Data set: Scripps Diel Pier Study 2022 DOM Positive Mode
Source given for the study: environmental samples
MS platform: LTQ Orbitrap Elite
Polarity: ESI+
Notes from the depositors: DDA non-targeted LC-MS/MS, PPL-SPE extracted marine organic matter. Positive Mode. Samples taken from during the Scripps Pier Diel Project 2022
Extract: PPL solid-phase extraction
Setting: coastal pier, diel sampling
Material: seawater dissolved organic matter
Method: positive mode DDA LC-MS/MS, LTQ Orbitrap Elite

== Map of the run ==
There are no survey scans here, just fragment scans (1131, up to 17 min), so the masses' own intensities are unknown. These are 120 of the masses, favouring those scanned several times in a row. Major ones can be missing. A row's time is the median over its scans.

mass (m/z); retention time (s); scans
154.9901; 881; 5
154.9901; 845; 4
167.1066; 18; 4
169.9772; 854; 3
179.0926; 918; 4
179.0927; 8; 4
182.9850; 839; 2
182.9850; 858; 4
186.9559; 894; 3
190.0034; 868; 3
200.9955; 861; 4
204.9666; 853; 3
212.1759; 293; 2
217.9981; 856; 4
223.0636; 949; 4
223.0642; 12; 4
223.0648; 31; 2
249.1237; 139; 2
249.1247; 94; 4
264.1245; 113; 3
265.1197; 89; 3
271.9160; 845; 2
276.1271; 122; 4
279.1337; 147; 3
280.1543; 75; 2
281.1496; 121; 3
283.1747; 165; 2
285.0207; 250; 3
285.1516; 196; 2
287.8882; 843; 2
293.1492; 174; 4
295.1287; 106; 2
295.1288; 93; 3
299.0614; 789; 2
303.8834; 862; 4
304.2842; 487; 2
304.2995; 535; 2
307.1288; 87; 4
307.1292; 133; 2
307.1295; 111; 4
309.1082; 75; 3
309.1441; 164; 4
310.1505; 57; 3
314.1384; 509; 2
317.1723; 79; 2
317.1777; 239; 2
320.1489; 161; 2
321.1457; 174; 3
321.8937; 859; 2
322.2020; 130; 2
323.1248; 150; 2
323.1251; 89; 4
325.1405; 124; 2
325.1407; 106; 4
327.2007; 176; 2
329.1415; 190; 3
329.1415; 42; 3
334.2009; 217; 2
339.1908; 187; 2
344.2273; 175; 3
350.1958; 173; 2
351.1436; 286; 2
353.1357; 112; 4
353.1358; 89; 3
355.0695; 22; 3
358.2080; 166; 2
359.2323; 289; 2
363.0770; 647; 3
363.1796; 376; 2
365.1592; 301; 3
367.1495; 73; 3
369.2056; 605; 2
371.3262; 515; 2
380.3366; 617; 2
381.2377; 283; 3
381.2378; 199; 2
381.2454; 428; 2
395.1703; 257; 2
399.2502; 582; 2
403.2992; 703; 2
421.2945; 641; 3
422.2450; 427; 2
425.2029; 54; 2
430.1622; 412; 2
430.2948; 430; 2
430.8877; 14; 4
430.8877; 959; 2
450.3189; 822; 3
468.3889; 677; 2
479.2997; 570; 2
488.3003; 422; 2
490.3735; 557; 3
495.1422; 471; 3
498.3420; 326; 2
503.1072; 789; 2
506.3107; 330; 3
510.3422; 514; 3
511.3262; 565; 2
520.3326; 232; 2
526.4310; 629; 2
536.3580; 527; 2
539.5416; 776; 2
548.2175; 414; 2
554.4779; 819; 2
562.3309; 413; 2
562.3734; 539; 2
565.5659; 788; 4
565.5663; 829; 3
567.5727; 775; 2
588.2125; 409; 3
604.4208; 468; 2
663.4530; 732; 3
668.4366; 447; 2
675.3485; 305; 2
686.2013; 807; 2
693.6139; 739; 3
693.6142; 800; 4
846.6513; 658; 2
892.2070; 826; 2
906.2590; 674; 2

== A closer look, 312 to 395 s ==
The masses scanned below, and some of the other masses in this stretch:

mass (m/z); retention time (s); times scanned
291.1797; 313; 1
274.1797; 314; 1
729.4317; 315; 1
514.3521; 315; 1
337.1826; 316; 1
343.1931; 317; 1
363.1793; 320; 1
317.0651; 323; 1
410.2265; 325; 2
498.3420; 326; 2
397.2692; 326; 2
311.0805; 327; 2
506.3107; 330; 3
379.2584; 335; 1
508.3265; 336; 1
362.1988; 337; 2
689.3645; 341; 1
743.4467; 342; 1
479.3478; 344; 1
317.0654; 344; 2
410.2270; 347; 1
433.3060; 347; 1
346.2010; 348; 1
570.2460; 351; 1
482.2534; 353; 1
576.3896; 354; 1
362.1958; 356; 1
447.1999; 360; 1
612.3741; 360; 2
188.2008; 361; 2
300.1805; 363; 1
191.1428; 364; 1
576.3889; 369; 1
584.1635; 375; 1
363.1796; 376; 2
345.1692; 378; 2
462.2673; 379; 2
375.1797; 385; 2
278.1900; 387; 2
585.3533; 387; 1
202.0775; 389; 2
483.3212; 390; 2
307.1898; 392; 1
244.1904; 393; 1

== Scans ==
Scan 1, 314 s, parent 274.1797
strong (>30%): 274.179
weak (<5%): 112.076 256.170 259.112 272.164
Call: Likely formula C17H23NO2 ([M+H]+, ion C17H24NO2+).

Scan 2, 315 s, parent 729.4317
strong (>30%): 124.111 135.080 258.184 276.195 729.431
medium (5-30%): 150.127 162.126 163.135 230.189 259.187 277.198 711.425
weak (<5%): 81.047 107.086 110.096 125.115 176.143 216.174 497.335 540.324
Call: Low-mass fragments fit 150.127 C10H16N+, 135.080 C9H11O+, 124.111 C8H14N+.

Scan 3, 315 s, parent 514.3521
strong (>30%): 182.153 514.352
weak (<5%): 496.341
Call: Ion formula probably C31H48NO5+. A better scan would help confirm this.
Assigned peaks:
- m/z 514.352 precursor
- m/z 182.153 C11H20NO+

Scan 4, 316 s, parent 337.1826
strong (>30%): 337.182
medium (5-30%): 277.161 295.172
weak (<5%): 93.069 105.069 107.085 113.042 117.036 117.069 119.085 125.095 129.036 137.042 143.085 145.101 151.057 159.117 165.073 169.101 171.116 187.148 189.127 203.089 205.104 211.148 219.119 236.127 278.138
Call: Ion formula probably C19H29O3S+.
Assigned peaks:
- m/z 337.182 precursor
- m/z 295.172 C17H27O2S+
- m/z 277.161 C17H25OS+
- m/z 219.119 C14H19S+
- m/z 211.148 C16H19+
- m/z 205.104 C13H17S+
- m/z 203.089 C13H15S+
- m/z 189.127 C13H17O+
- m/z 187.148 C14H19+
- m/z 171.116 C13H15+
- m/z 169.101 C13H13+
- m/z 165.073 C10H13S+
- m/z 159.117 C12H15+
- m/z 151.057 C9H11S+
- m/z 145.101 C11H13+
- m/z 143.085 C11H11+
- m/z 137.042 C8H9S+
- m/z 129.036 C6H9OS+
- m/z 125.095 C8H13O+
- m/z 119.085 C9H11+
- m/z 117.069 C9H9+
- m/z 117.036 C5H9OS+
- m/z 113.042 C6H9S+
- m/z 107.085 C8H11+
- m/z 105.069 C8H9+
- m/z 93.069 C7H9+

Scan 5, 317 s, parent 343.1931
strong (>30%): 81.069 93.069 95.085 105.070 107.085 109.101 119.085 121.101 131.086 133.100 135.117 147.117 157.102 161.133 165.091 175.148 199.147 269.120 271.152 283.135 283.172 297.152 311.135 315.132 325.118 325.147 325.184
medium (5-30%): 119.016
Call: Losses from the precursor: C2H4O2 to 283.172. Low-mass fragments fit 133.100 C10H13+, 121.101 C9H13+, 119.085 C9H11+, 109.101 C8H13+, 107.085 C8H11+, 105.070 C8H9+, 95.085 C7H11+, 93.069 C7H9+, 81.069 C6H9+. Tentative formulas, best first: C18H31O4S+, score 0.22.

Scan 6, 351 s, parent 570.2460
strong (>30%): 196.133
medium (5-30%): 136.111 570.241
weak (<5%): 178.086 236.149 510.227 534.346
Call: Low-mass fragments fit 136.111 C9H14N+. Tentative formulas, best first: C32H37NNaO7+, score 0.29.

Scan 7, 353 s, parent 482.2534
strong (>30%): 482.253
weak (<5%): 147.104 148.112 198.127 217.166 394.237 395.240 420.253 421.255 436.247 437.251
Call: Ion formula probably C28H36NO6+.
Assigned peaks:
- m/z 482.253 precursor
- m/z 436.247 C27H34NO4+
- m/z 420.253 C27H34NO3+
- m/z 394.237 C25H32NO3+
- m/z 198.127 C14H16N+
- m/z 148.112 C10H14N+
- m/z 147.104 C10H13N+•

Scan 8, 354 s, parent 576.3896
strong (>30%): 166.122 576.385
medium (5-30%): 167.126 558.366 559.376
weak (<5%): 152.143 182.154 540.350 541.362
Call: Low-mass fragments fit 166.122 C10H16NO+. Tentative formulas, best first: C33H54NO7+, score 0.35.

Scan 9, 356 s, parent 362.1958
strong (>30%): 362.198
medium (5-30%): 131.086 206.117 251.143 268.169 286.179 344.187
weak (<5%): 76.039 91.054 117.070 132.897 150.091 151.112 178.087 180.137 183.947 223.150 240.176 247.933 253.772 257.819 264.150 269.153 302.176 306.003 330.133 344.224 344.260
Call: Low-mass fragments fit 150.091 C9H12NO+, 91.054 C7H7+, 76.039 C2H6NO2+.

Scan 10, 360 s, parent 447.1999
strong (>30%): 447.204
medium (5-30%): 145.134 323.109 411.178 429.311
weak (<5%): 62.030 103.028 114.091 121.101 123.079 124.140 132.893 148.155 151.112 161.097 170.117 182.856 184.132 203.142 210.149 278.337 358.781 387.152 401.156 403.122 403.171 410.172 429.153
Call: Losses from the precursor: 2 H2O to 411.178, C2H6O to 401.156. Low-mass fragments fit 170.117 C9H16NO2+, 148.155 C5H18N5+, 121.101 C9H13+, 114.091 C6H12NO+.

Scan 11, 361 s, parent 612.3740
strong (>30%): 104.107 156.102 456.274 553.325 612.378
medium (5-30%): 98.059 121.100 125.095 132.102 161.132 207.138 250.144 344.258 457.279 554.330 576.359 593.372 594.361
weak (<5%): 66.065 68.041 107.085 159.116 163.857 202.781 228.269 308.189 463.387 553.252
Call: Losses from the precursor: H2O to 594.361. Low-mass fragments fit 161.132 C12H17+, 156.102 C8H14NO2+, 132.102 C6H14NO2+, 125.095 C8H13O+, 121.100 C9H13+, 104.107 C5H14NO+, 98.059 C5H8NO+.

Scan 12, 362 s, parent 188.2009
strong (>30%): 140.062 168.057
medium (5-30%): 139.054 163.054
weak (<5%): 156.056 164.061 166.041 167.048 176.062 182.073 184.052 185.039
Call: The ion is C11H26NO+. A better scan would help confirm this.

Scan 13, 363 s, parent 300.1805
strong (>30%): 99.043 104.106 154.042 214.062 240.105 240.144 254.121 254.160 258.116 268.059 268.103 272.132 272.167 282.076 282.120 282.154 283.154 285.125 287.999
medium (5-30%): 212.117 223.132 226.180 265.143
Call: Ion formula probably C15H26NO5+. A better scan would help confirm this.

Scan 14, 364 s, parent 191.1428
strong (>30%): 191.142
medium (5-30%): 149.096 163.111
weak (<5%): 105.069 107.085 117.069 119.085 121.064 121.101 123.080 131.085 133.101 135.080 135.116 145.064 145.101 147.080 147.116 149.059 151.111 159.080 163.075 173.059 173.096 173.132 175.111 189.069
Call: The ion is C13H19O+.
Assigned peaks:
- m/z 191.142 precursor
- m/z 175.111 C12H15O+
- m/z 173.132 C13H17+
- m/z 163.111 C11H15O+
- m/z 151.111 C10H15O+
- m/z 149.096 C10H13O+
- m/z 147.116 C11H15+
- m/z 147.080 C10H11O+
- m/z 145.101 C11H13+
- m/z 135.116 C10H15+
- m/z 135.080 C9H11O+
- m/z 133.101 C10H13+
- m/z 131.085 C10H11+
- m/z 123.080 C8H11O+
- m/z 121.101 C9H13+
- m/z 121.064 C8H9O+
- m/z 119.085 C9H11+
- m/z 117.069 C9H9+
- m/z 107.085 C8H11+
- m/z 105.069 C8H9+

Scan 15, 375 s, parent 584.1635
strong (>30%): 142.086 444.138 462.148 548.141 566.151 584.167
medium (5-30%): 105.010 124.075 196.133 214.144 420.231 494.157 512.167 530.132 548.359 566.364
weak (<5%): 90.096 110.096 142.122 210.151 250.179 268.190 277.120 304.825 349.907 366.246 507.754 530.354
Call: Formula C24H22FN9O8 ([M+H]+), rings plus double bonds: 18. No structure assigned.
Assigned peaks:
- m/z 584.167 precursor
- m/z 566.151 C24H21FN9O7+
- m/z 548.141 C24H19FN9O6+
- m/z 530.132 C24H17FN9O5+
- m/z 512.167 C23H23FN7O6+
- m/z 494.157 C23H21FN7O5+
- m/z 142.122 C8H16NO+
- m/z 142.086 C7H12NO2+
- m/z 124.075 C7H10NO+
- m/z 105.010 C2H2FN2O2+

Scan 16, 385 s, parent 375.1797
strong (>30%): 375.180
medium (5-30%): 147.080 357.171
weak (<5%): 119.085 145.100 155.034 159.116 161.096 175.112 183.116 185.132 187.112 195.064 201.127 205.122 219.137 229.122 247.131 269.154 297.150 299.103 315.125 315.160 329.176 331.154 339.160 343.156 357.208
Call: Likely formula C21H26O6 ([M+H]+, ion C21H27O6+).
Assigned peaks:
- m/z 375.180 precursor
- m/z 229.122 C15H17O2+
- m/z 219.137 C14H19O2+
- m/z 205.122 C13H17O2+
- m/z 201.127 C14H17O+
- m/z 195.064 C10H11O4+
- m/z 187.112 C13H15O+
- m/z 185.132 C14H17+
- m/z 183.116 C14H15+
- m/z 175.112 C12H15O+
- m/z 161.096 C11H13O+
- m/z 159.116 C12H15+
- m/z 155.034 C7H7O4+
- m/z 147.080 C10H11O+
- m/z 145.100 C11H13+
- m/z 119.085 C9H11+

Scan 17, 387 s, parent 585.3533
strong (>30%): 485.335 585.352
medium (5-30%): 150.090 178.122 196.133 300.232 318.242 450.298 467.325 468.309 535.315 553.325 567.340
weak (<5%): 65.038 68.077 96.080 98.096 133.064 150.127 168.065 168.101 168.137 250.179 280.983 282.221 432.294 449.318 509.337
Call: Ion formula probably C33H49N2O7+.
Assigned peaks:
- m/z 585.352 precursor
- m/z 567.340 C33H47N2O6+
- m/z 553.325 C32H45N2O6+
- m/z 535.315 C32H43N2O5+
- m/z 485.335 C29H45N2O4+
- m/z 468.309 C29H42NO4+
- m/z 467.325 C29H43N2O3+
- m/z 450.298 C29H40NO3+
- m/z 432.294 C22H42NO7+
- m/z 318.242 C20H32NO2+
- m/z 300.232 C20H30NO+
- m/z 282.221 C20H28N+
- m/z 250.179 C15H24NO2+
- m/z 196.133 C11H18NO2+
- m/z 178.122 C11H16NO+
- m/z 168.101 C9H14NO2+
- m/z 168.065 C8H10NO3+
- m/z 150.127 C10H16N+
- m/z 150.090 C9H12NO+
- m/z 133.064 C9H9O+
- m/z 98.096 C6H12N+
- m/z 96.080 C6H10N+
- m/z 65.038 C5H5+

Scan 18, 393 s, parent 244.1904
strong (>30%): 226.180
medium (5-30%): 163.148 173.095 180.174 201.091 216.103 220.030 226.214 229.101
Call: The ion is C13H26NO3+. This ion alone may not settle the call.
Assigned peaks:
- m/z 226.180 C13H24NO2+
- m/z 180.174 C12H22N+
- m/z 163.148 C12H19+

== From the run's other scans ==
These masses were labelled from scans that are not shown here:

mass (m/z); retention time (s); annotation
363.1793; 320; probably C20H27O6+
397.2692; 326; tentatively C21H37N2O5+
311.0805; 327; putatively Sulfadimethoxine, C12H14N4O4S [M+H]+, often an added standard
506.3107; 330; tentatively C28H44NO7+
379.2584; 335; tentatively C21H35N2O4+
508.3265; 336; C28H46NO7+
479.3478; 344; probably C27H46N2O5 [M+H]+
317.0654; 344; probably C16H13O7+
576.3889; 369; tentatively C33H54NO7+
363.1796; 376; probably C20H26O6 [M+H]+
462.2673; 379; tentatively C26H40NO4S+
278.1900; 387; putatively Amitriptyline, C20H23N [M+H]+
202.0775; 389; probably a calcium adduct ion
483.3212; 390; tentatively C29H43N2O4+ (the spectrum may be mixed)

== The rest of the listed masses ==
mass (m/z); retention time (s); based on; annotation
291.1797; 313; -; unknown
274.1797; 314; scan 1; probably C17H23NO2 [M+H]+
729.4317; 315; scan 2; unknown
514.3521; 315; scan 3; tentatively C31H48NO5+
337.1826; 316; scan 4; tentatively C19H29O3S+
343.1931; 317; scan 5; unknown
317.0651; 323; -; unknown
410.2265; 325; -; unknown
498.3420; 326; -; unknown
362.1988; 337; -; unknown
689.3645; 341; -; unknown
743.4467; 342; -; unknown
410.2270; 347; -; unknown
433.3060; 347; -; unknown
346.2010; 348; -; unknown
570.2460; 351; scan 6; unknown
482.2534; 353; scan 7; tentatively C28H36NO6+
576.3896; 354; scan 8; unknown
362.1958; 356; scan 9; unknown
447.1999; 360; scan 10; unknown
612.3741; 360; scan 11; unknown
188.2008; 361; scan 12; probably C11H26NO+
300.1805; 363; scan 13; tentatively C15H26NO5+
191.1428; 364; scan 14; C13H19O+
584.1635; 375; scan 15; probably C24H22FN9O8 [M+H]+
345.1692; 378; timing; probably [M+H-H2O]+ of the molecule that gives 363.1796 (C20H26O6)
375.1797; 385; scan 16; probably C21H26O6 [M+H]+
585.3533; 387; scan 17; tentatively C33H49N2O7+
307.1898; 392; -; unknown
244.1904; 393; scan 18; probably C13H26NO3+

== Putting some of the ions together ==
- At 376 s, 2 masses probably come from one molecule, C20H26O6: 363.1796 [M+H]+ and 345.1692 [M+H-H2O]+.